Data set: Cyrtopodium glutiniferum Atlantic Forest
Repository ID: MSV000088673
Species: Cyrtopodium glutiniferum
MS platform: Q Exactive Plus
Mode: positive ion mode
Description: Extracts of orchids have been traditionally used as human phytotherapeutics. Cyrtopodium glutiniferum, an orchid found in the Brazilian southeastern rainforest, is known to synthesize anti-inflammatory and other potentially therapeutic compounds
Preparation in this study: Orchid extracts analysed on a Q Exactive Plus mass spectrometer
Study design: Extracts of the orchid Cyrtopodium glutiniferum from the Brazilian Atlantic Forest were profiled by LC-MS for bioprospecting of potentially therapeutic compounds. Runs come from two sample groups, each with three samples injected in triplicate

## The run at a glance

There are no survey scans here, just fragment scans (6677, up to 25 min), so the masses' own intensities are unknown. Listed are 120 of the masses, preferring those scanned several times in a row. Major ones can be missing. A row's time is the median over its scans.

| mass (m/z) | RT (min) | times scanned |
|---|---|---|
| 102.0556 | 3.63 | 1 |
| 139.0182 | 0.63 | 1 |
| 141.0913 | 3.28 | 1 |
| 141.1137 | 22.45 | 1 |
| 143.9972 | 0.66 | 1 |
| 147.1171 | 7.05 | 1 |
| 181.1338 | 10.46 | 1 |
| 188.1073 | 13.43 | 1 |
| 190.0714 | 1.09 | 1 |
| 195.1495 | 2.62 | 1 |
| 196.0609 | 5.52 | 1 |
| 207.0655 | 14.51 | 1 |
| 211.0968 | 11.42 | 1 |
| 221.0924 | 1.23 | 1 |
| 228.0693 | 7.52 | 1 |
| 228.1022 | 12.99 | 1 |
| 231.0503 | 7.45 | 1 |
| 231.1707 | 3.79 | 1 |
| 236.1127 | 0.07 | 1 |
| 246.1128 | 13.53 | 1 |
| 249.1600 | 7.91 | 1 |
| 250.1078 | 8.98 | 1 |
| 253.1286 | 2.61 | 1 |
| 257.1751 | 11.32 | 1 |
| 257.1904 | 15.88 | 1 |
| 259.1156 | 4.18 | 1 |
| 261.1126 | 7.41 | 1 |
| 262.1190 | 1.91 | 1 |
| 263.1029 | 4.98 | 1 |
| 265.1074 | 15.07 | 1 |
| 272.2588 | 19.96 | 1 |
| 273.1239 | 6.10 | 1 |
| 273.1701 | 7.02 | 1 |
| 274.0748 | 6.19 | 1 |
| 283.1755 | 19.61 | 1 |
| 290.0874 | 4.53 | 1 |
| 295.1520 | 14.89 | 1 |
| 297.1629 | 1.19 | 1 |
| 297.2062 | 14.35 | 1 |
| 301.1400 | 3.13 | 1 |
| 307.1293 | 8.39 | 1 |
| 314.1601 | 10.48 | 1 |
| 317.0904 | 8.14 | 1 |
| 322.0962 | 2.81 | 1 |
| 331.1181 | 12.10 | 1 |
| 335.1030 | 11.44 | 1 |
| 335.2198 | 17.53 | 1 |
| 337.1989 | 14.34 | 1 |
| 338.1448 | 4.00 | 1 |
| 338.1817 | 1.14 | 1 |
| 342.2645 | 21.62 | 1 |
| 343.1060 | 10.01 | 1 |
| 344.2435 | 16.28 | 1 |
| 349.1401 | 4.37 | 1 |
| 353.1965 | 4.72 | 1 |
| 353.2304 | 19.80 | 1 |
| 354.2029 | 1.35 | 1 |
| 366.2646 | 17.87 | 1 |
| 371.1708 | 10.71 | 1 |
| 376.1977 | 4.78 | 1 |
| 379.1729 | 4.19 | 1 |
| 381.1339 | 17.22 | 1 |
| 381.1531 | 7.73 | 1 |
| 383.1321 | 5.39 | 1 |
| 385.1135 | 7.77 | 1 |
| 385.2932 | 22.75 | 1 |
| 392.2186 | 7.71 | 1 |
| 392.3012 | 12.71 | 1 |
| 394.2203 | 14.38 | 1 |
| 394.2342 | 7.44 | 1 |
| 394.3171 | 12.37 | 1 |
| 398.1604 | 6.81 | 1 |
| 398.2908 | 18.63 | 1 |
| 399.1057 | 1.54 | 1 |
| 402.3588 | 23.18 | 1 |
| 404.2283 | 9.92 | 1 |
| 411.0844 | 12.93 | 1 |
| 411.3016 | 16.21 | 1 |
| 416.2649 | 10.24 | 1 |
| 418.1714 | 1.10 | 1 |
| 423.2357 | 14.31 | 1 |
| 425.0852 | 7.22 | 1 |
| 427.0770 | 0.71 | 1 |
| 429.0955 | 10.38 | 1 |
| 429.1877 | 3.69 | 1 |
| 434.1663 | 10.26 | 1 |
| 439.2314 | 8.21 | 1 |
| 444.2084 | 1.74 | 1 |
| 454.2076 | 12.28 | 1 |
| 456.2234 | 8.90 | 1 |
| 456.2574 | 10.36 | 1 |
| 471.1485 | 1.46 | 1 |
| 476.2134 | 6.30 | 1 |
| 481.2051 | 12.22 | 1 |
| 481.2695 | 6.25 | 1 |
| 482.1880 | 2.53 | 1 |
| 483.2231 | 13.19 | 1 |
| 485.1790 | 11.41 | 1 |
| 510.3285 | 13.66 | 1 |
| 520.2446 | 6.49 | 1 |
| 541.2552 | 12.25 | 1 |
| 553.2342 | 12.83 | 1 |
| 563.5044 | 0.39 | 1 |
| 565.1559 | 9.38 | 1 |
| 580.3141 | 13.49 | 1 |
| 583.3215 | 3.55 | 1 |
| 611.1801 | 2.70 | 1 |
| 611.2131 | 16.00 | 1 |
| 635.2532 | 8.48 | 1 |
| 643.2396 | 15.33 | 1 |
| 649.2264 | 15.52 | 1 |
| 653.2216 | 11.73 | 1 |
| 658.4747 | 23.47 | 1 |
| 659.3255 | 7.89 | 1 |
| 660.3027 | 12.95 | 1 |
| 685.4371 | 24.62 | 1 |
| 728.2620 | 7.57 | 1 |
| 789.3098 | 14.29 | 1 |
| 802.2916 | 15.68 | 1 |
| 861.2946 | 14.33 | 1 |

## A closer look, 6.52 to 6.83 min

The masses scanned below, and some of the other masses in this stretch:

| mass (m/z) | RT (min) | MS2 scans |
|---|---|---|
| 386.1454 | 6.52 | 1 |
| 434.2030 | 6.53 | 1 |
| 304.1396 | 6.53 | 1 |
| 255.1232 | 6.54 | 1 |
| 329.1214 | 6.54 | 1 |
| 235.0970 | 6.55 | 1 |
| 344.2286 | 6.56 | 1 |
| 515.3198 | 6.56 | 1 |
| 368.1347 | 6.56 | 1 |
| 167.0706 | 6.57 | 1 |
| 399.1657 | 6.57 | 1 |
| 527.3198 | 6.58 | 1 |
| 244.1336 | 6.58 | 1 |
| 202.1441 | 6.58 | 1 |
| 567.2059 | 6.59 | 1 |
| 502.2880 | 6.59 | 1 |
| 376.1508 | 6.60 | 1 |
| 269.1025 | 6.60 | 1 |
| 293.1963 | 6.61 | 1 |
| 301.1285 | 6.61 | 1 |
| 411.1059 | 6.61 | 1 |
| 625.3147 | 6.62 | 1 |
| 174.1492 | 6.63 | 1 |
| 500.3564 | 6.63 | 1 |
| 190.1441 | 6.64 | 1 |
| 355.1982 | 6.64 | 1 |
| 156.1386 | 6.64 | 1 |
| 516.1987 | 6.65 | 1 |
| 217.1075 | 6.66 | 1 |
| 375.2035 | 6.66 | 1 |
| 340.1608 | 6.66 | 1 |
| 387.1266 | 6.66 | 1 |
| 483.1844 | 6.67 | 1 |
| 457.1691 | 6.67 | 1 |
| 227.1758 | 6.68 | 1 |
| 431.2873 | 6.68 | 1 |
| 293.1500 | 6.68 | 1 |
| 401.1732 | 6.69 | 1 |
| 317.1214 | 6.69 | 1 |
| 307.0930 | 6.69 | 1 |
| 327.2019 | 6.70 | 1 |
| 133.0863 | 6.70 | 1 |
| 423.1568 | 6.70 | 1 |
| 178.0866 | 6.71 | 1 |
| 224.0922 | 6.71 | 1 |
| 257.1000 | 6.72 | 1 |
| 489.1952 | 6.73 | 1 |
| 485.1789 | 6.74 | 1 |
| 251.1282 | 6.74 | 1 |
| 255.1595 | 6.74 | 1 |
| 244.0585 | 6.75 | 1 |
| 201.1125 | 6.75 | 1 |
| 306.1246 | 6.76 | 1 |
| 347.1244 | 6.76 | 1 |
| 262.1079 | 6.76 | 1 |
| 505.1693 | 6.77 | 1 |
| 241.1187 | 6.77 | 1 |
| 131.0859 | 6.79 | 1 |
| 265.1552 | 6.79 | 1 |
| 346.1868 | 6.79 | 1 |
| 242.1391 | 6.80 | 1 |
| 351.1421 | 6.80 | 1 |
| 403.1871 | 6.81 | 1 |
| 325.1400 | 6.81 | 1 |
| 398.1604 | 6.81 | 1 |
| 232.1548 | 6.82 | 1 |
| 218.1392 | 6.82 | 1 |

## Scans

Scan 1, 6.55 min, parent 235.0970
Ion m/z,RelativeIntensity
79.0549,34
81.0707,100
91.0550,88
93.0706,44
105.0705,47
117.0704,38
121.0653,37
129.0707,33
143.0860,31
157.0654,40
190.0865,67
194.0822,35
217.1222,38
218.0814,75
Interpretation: Low-mass fragments fit 157.0654 C11H9O+, 143.0860 C11H11+, 129.0707 C10H9+, 121.0653 C8H9O+, 117.0704 C9H9+, 105.0705 C8H9+, 93.0706 C7H9+, 91.0550 C7H7+, 81.0707 C6H9+, 79.0549 C6H7+. Possible markers: 91.0550 (benzyl or tropylium). No formula scored well. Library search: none.

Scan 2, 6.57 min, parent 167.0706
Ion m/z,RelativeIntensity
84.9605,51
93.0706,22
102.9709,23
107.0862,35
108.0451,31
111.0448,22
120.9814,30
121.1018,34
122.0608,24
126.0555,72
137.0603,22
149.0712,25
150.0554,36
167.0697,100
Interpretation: Likely formula C9H10O3 ([M+H]+, ion C9H11O3+). Some main peaks are unassigned, so the spectrum may be mixed.

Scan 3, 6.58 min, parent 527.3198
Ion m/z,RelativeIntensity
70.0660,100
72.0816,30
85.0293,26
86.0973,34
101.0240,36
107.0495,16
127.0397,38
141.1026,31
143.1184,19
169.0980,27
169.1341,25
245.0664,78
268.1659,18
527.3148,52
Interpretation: Low-mass fragments fit 169.1341 C9H17N2O+, 169.0980 C8H13N2O2+, 143.1184 C7H15N2O+, 141.1026 C7H13N2O+, 127.0397 C6H7O3+, 107.0495 C7H7O+, 101.0240 C4H5O3+, 86.0973 C5H12N+, 85.0293 C4H5O2+, 72.0816 C4H10N+, 70.0660 C4H8N+. Possible markers: 86.0973 (leucine or isoleucine immonium), 70.0660 (proline immonium). No formula scored well. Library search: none.

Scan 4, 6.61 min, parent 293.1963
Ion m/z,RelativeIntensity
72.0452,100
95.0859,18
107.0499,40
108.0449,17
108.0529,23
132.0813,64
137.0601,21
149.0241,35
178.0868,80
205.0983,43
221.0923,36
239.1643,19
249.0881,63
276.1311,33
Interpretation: Precursor loses 3 H2O to 239.1643. Low-mass fragments fit 132.0813 C9H10N+, 108.0449 C6H6NO+, 72.0452 C3H6NO+. No formula scored well. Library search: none.

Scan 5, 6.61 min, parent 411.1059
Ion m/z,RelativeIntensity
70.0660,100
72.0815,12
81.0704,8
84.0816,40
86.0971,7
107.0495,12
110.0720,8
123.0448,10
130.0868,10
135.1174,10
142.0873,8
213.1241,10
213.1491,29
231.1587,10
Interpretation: Low-mass fragments fit 142.0873 C7H12NO2+, 135.1174 C10H15+, 130.0868 C6H12NO2+, 123.0448 C7H7O2+, 110.0720 C5H8N3+, 107.0495 C7H7O+, 86.0971 C5H12N+, 84.0816 C5H10N+, 81.0704 C6H9+, 72.0815 C4H10N+, 70.0660 C4H8N+. Possible markers: 84.0816 (lysine or pipecolate immonium), 70.0660 (proline immonium). No formula scored well. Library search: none.

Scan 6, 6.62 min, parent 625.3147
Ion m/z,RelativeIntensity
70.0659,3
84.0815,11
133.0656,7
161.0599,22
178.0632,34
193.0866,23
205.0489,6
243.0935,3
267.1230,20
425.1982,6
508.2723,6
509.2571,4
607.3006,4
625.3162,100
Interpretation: Low-mass fragments fit 84.0815 C5H10N+, 70.0659 C4H8N+. Possible markers: 84.0815 (lysine or pipecolate immonium). No formula scored well. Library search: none.

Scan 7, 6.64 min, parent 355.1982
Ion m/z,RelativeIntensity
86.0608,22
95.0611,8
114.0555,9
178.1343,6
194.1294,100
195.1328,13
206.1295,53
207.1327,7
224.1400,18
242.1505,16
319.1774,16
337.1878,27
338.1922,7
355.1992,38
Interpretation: Likely formula C16H26N4O5 ([M+H]+, ion C16H27N4O5+).
Fragment ions: 355.1992 = C16H27N4O5+ precursor | 319.1774 = C16H23N4O3+ | 242.1505 = C11H20N3O3+ | 224.1400 = C11H18N3O2+ | 206.1295 = C11H16N3O+ | 194.1294 = C10H16N3O+ | 178.1343 = C10H16N3+ | 114.0555 = C5H8NO2+ | 95.0611 = C5H7N2+ | 86.0608 = C4H8NO+

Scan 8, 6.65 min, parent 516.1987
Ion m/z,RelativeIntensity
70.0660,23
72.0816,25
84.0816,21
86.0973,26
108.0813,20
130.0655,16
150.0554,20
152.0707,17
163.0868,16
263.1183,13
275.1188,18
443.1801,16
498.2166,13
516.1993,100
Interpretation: Likely formula C25H29N3O9 ([M+H]+, ion C25H30N3O9+). This scan alone may not settle the call.
Chance of each structure for C25H29N3O9 [M+H]+: 0.17 Cc1ncc(COC2OC(CO)C(O)C(O)C2O)c(C2NC(C(=O)O)Cc3c2[nH]c2ccccc32)c1O (in silico) | 0.83 other
Fragment ions: 516.1993 = C25H30N3O9+ precursor | 275.1188 = C18H15N2O+ | 163.0868 = C9H11N2O+ | 152.0707 = C8H10NO2+ | 150.0554 = C8H8NO2+ | 130.0655 = C9H8N+ | 108.0813 = C7H10N+ | 86.0973 = C5H12N+ | 84.0816 = C5H10N+ | 72.0816 = C4H10N+ | 70.0660 = C4H8N+

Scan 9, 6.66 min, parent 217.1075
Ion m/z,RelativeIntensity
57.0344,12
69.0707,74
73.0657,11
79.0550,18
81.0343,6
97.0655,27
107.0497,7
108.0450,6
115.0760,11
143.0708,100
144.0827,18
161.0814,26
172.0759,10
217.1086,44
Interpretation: Likely formula C10H16O5 ([M+H]+, ion C10H17O5+).
Fragment ions: 217.1086 = C10H17O5+ precursor | 161.0814 = C7H13O4+ | 143.0708 = C7H11O3+ | 115.0760 = C6H11O2+ | 107.0497 = C7H7O+ | 97.0655 = C6H9O+ | 81.0343 = C5H5O+ | 79.0550 = C6H7+ | 73.0657 = C4H9O+ | 69.0707 = C5H9+ | 57.0344 = C3H5O+

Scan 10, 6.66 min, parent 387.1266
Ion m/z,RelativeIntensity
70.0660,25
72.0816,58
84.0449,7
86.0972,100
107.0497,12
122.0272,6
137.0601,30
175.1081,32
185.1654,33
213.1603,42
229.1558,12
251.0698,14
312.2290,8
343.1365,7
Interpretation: Low-mass fragments fit 107.0497 C7H7O+, 86.0972 C5H12N+, 84.0449 C4H6NO+, 72.0816 C4H10N+, 70.0660 C4H8N+. Possible markers: 86.0972 (leucine or isoleucine immonium), 70.0660 (proline immonium). No formula scored well. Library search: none.

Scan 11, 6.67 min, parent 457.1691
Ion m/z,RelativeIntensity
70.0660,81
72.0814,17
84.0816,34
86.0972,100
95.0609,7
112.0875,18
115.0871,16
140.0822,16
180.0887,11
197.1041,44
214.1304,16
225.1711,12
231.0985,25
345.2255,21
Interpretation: Low-mass fragments fit 140.0822 C6H10N3O+, 115.0871 C5H11N2O+, 112.0875 C5H10N3+, 95.0609 C5H7N2+, 86.0972 C5H12N+, 84.0816 C5H10N+, 72.0814 C4H10N+, 70.0660 C4H8N+. Possible markers: 86.0972 (leucine or isoleucine immonium), 84.0816 (lysine or pipecolate immonium), 70.0660 (proline immonium). No formula scored well. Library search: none.

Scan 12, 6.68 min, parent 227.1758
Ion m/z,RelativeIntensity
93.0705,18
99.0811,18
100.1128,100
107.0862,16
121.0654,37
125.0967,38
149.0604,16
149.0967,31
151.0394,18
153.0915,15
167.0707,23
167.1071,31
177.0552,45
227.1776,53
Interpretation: Tentative composition C12H23N2O2+.
Fragment ions: 227.1776 = C12H23N2O2+ precursor | 167.1071 = C10H15O2+ | 153.0915 = C9H13O2+ | 149.0967 = C10H13O+ | 125.0967 = C8H13O+ | 121.0654 = C8H9O+ | 107.0862 = C8H11+ | 100.1128 = C6H14N+ | 99.0811 = C6H11O+ | 93.0705 = C7H9+

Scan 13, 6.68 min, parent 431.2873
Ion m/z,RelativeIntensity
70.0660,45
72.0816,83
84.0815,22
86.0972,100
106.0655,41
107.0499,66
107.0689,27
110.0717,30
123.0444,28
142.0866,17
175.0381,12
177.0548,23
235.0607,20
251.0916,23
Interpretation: Likely formula C20H38N4O6 ([M+H]+, ion C20H39N4O6+). Likely class: Polypeptides. This scan alone may not settle the call.
Fragment ions: 235.0607 = C12H11O5+ | 177.0548 = C10H9O3+ | 175.0381 = C8H5N3O2+• | 142.0866 = C7H12NO2+ | 123.0444 = C7H7O2+ | 110.0717 = C5H8N3+ | 107.0499 = C7H7O+ | 106.0655 = C7H8N+ | 86.0972 = C5H12N+ | 84.0815 = C5H10N+ | 72.0816 = C4H10N+ | 70.0660 = C4H8N+

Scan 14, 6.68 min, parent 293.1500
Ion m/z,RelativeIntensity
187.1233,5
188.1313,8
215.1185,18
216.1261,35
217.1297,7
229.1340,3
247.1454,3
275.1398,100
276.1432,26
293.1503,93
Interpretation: Likely formula C15H20N2O4 ([M+H]+, ion C15H21N2O4+).
Fragment ions: 293.1503 = C15H21N2O4+ precursor | 275.1398 = C15H19N2O3+ | 216.1261 = C13H16N2O+• | 215.1185 = C13H15N2O+ | 187.1233 = C12H15N2+

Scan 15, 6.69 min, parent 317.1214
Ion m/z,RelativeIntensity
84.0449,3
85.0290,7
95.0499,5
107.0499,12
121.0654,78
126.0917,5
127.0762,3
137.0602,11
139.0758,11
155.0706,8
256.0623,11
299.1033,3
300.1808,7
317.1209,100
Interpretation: Likely formula C12H22O8 ([M+Na]+, ion C12H22NaO8+). This ion alone may not settle the call.
Fragment ions: 317.1209 = C12H22NaO8+ precursor | 155.0706 = C8H11O3+ | 139.0758 = C8H11O2+ | 137.0602 = C8H9O2+ | 121.0654 = C8H9O+ | 107.0499 = C7H7O+ | 95.0499 = C6H7O+ | 85.0290 = C4H5O2+

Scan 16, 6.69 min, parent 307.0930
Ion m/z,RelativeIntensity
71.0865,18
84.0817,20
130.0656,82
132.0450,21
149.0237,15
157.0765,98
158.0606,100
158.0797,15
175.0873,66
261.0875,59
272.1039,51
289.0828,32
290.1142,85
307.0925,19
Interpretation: Likely formula C14H14N2O6 ([M+H]+, ion C14H15N2O6+).
Fragment ions: 307.0925 = C14H15N2O6+ precursor | 289.0828 = C14H13N2O5+ | 261.0875 = C13H13N2O4+ | 175.0873 = C10H11N2O+ | 158.0606 = C10H8NO+ | 157.0765 = C10H9N2+ | 149.0237 = C8H5O3+ | 132.0450 = C8H6NO+ | 130.0656 = C9H8N+ | 84.0817 = C5H10N+

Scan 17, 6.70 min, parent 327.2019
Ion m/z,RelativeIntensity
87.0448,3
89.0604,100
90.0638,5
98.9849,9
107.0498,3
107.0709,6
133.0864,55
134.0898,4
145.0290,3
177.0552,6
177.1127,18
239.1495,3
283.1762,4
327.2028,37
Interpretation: [M+H]+ of C14H30O8, probably heptaethylene glycol, OCCOCCOCCOCCOCCOCCOCCO. Likely class: Organooxygen compounds.
Chance of each structure for C14H30O8 [M+H]+: 0.78 heptaethylene glycol, OCCOCCOCCOCCOCCOCCOCCO | 0.22 other
Fragment ions: 327.2028 = C14H31O8+ precursor | 177.1127 = C8H17O4+ from *CCOCCOCCOCCO | 133.0864 = C6H13O3+ from *CCOCCOCCO | 107.0709 = C4H11O3+ from *OCCOCCO | 89.0604 = C4H9O2+ from *CCOCCO

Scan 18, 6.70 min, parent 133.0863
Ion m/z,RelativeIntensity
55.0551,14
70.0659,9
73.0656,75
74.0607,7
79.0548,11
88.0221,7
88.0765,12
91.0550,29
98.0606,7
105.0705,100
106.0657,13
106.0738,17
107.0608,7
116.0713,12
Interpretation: Precursor loses 3 H2O to 79.0548, C2H4O2 to 73.0656. Low-mass fragments fit 88.0765 C4H10NO+, 74.0607 C3H8NO+, 73.0656 C4H9O+, 70.0659 C4H8N+. No formula scored well. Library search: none.

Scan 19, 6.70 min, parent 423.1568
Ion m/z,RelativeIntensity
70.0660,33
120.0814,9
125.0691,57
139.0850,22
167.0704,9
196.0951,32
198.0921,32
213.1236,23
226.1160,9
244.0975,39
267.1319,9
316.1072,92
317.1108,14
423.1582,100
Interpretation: Low-mass fragments fit 120.0814 C8H10N+, 70.0660 C4H8N+. Possible markers: 70.0660 (proline immonium). No formula scored well. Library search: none.

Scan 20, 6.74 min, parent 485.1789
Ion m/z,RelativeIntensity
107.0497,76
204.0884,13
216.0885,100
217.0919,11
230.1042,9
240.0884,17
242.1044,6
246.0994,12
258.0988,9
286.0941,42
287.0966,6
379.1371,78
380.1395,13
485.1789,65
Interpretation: Low-mass fragments fit 107.0497 C7H7O+. No formula scored well. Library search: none.

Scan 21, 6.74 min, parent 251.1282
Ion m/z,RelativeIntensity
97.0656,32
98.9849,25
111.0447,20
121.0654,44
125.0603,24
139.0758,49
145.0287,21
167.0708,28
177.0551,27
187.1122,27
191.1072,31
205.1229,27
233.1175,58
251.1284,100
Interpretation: Ion formula C14H19O4+; adduct and structure open.
Fragment ions: 251.1284 = C14H19O4+ precursor | 205.1229 = C13H17O2+ | 191.1072 = C12H15O2+ | 187.1122 = C13H15O+ | 177.0551 = C10H9O3+ | 167.0708 = C9H11O3+ | 139.0758 = C8H11O2+ | 125.0603 = C7H9O2+ | 121.0654 = C8H9O+ | 111.0447 = C6H7O2+ | 97.0656 = C6H9O+

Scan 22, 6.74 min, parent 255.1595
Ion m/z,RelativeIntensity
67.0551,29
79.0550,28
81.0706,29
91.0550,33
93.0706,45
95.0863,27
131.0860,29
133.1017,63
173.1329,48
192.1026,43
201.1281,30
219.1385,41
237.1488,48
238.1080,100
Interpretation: Likely formula C14H22O4 ([M+H]+, ion C14H23O4+).
Fragment ions: 219.1385 = C14H19O2+ | 201.1281 = C14H17O+ | 173.1329 = C13H17+ | 133.1017 = C10H13+ | 131.0860 = C10H11+ | 95.0863 = C7H11+ | 93.0706 = C7H9+ | 91.0550 = C7H7+ | 81.0706 = C6H9+ | 79.0550 = C6H7+ | 67.0551 = C5H7+

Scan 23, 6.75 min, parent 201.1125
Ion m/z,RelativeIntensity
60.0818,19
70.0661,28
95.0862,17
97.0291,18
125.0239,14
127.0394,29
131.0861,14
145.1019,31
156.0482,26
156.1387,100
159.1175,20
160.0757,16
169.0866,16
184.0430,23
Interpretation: Precursor loses CH4O to 169.0866. Low-mass fragments fit 127.0394 C6H7O3+, 97.0291 C5H5O2+, 95.0862 C7H11+. No formula scored well. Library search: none.

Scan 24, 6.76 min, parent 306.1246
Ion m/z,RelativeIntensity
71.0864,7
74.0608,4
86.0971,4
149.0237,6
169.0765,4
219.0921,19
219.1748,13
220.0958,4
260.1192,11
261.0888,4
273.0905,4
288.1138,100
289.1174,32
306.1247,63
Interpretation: Likely formula C18H15N3O2 ([M+H]+, ion C18H16N3O2+).
Fragment ions: 306.1247 = C18H16N3O2+ precursor | 288.1138 = C18H14N3O+ | 260.1192 = C17H14N3+ | 219.0921 = C15H11N2+ | 74.0608 = C3H8NO+

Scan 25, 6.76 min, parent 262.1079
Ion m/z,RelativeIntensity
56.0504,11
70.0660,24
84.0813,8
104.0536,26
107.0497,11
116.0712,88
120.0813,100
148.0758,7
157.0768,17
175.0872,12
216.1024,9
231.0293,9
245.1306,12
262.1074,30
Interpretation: Likely formula C14H15NO4 ([M+H]+, ion C14H16NO4+).
Fragment ions: 262.1074 = C14H16NO4+ precursor | 216.1024 = C13H14NO2+ | 148.0758 = C9H10NO+ | 120.0813 = C8H10N+ | 116.0712 = C5H10NO2+ | 107.0497 = C7H7O+ | 84.0813 = C5H10N+ | 70.0660 = C4H8N+ | 56.0504 = C3H6N+

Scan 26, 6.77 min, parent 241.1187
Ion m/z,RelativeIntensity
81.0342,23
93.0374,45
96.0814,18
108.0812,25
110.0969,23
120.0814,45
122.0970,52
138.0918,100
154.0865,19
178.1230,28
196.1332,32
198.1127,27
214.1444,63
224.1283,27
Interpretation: Tentative composition C11H17N2O4+.
Fragment ions: 198.1127 = C10H16NO3+ | 154.0865 = C8H12NO2+ | 138.0918 = C8H12NO+ | 122.0970 = C8H12N+ | 120.0814 = C8H10N+ | 110.0969 = C7H12N+ | 108.0812 = C7H10N+ | 96.0814 = C6H10N+ | 81.0342 = C5H5O+

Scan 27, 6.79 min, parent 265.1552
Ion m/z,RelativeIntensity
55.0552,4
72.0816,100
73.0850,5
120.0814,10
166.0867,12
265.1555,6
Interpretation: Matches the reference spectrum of Valylphenylalanine. Formula C14H20N2O3, ion [M+H]+, structure c1cccc(CC(NC(=O)C(N)C(C)C)C(=O)O)c1. Compound class: Organic acids and derivatives > Carboxylic acids and derivatives.
Fragment ions: 265.1555 = C14H21N2O3+ precursor | 166.0867 = C9H12NO2+ from *NC(Cc1ccccc1)C(=O)O | 120.0814 = C8H10N+ phenylalanine immonium | 72.0816 = C4H10N+ valine immonium | 55.0552 = C4H7+

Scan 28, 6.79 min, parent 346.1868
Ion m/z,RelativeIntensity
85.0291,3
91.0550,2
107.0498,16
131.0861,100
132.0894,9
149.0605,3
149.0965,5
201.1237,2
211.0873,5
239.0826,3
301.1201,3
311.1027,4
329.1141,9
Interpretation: Likely formula C16H24O7 ([M+NH4]+, ion C16H28NO7+).
Chance of each structure for C16H24O7 [M+NH4]+: 0.06 CC(C)(O)c1ccc(COC2OC(CO)C(O)C(O)C2O)cc1 | 0.05 CC(O)CC(OC1OC(CO)C(O)C(O)C1O)c1ccccc1 (in silico) | 0.03 CC(CC(O)c1ccccc1)OC1OC(CO)C(O)C(O)C1O (in silico) | 0.86 other
Fragment ions: 149.0965 = C10H13O+ | 131.0861 = C10H11+ | 107.0498 = C7H7O+

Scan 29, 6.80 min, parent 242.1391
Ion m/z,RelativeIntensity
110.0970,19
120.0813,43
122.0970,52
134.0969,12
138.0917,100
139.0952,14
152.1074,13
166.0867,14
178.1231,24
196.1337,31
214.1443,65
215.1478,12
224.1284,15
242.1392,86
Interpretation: Likely formula C12H19NO4 ([M+H]+, ion C12H20NO4+).
Fragment ions: 242.1392 = C12H20NO4+ precursor | 224.1284 = C12H18NO3+ | 214.1443 = C11H20NO3+ | 196.1337 = C11H18NO2+ | 178.1231 = C11H16NO+ | 166.0867 = C9H12NO2+ | 152.1074 = C9H14NO+ | 138.0917 = C8H12NO+ | 134.0969 = C9H12N+ | 122.0970 = C8H12N+ | 120.0813 = C8H10N+ | 110.0970 = C7H12N+

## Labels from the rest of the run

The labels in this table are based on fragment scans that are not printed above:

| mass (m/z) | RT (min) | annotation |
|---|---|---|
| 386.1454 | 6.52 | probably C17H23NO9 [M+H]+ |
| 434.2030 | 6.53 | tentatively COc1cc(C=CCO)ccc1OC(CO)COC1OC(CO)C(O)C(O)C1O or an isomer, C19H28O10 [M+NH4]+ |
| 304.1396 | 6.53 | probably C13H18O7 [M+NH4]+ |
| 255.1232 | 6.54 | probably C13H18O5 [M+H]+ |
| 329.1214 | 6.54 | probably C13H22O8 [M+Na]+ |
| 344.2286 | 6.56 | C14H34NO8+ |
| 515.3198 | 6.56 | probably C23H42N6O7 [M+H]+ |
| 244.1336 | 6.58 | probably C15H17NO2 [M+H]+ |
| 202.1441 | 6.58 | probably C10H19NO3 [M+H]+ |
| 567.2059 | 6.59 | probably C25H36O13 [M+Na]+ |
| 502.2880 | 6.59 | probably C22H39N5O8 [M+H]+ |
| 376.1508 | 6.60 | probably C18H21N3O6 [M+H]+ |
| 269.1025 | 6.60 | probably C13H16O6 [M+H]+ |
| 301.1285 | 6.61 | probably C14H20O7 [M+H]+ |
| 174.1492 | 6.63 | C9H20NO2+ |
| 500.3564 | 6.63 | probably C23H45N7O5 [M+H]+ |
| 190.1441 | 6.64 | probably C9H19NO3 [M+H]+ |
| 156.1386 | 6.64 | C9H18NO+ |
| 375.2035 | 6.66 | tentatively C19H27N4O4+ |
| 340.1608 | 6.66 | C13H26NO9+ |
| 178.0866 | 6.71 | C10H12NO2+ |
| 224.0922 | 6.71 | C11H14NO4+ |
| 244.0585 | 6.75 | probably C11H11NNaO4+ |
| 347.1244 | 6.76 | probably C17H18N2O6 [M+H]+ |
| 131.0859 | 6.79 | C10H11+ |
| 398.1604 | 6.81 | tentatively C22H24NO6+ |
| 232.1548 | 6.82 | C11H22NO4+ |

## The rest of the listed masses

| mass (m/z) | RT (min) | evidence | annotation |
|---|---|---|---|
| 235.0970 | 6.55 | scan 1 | unassigned |
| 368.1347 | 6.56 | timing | probably [M+H-H2O]+ of the molecule that gives 386.1454 (C17H23NO9) |
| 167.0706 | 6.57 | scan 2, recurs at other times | probably C9H10O3 [M+H]+ (the spectrum may be mixed) (perhaps background, or a peak's tail) |
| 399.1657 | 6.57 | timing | probably [M+H-H2O]+ of the molecule that gives 434.2030 (tentatively COc1cc(C=CCO)ccc1OC(CO)COC1OC(CO)C(O)C(O)C1O or an isomer) |
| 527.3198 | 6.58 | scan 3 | unassigned |
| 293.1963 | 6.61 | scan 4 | unassigned |
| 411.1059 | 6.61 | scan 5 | unassigned |
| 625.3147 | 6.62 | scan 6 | unassigned |
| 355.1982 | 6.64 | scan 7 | probably C16H26N4O5 [M+H]+ |
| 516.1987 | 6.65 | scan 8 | probably C25H29N3O9 [M+H]+ |
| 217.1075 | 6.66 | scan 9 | probably C10H16O5 [M+H]+ |
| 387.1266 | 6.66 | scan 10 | unassigned |
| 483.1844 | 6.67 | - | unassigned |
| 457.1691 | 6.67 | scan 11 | unassigned |
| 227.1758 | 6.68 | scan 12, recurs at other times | tentatively C12H23N2O2+ (perhaps background, or a peak's tail) |
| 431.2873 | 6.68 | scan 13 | probably C20H38N4O6 [M+H]+ |
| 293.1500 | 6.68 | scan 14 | probably C15H20N2O4 [M+H]+ |
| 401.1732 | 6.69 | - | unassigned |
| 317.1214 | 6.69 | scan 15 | probably C12H22O8 [M+Na]+ |
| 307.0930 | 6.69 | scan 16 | probably C14H14N2O6 [M+H]+ |
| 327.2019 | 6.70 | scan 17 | likely heptaethylene glycol, C14H30O8 [M+H]+, usually a lab contaminant |
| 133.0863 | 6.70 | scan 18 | unassigned |
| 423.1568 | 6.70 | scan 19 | unassigned |
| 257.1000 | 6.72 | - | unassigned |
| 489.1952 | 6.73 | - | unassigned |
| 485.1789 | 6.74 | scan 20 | unassigned |
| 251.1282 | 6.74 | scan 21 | C14H19O4+ |
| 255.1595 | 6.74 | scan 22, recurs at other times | probably C14H22O4 [M+H]+ (perhaps background, or a peak's tail) |
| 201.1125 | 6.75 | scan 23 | unassigned |
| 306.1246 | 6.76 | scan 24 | probably C18H15N3O2 [M+H]+ |
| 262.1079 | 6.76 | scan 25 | probably C14H15NO4 [M+H]+ |
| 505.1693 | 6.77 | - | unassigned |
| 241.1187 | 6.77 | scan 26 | tentatively C11H17N2O4+ |
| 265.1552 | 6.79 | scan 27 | putatively Valylphenylalanine, C14H20N2O3 [M+H]+ |
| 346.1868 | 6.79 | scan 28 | probably C16H24O7 [M+NH4]+ |
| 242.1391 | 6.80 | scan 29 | probably C12H19NO4 [M+H]+ |
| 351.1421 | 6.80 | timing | probably [M+Na]+ of the molecule that gives 346.1868 (C16H24O7) |
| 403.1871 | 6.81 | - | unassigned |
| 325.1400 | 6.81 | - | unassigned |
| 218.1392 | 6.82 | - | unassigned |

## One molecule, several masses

- At 6.52 min, 2 masses probably come from one molecule, C17H23NO9: 386.1454 [M+H]+ and 368.1347 [M+H-H2O]+.
- At 6.53 min, 2 masses probably come from one molecule, tentatively COc1cc(C=CCO)ccc1OC(CO)COC1OC(CO)C(O)C(O)C1O or an isomer (C19H28O10): 434.2030 [M+NH4]+ and 399.1657 [M+H-H2O]+.
- At 6.79 min, 2 masses probably come from one molecule, C16H24O7: 346.1868 [M+NH4]+ and 351.1421 [M+Na]+.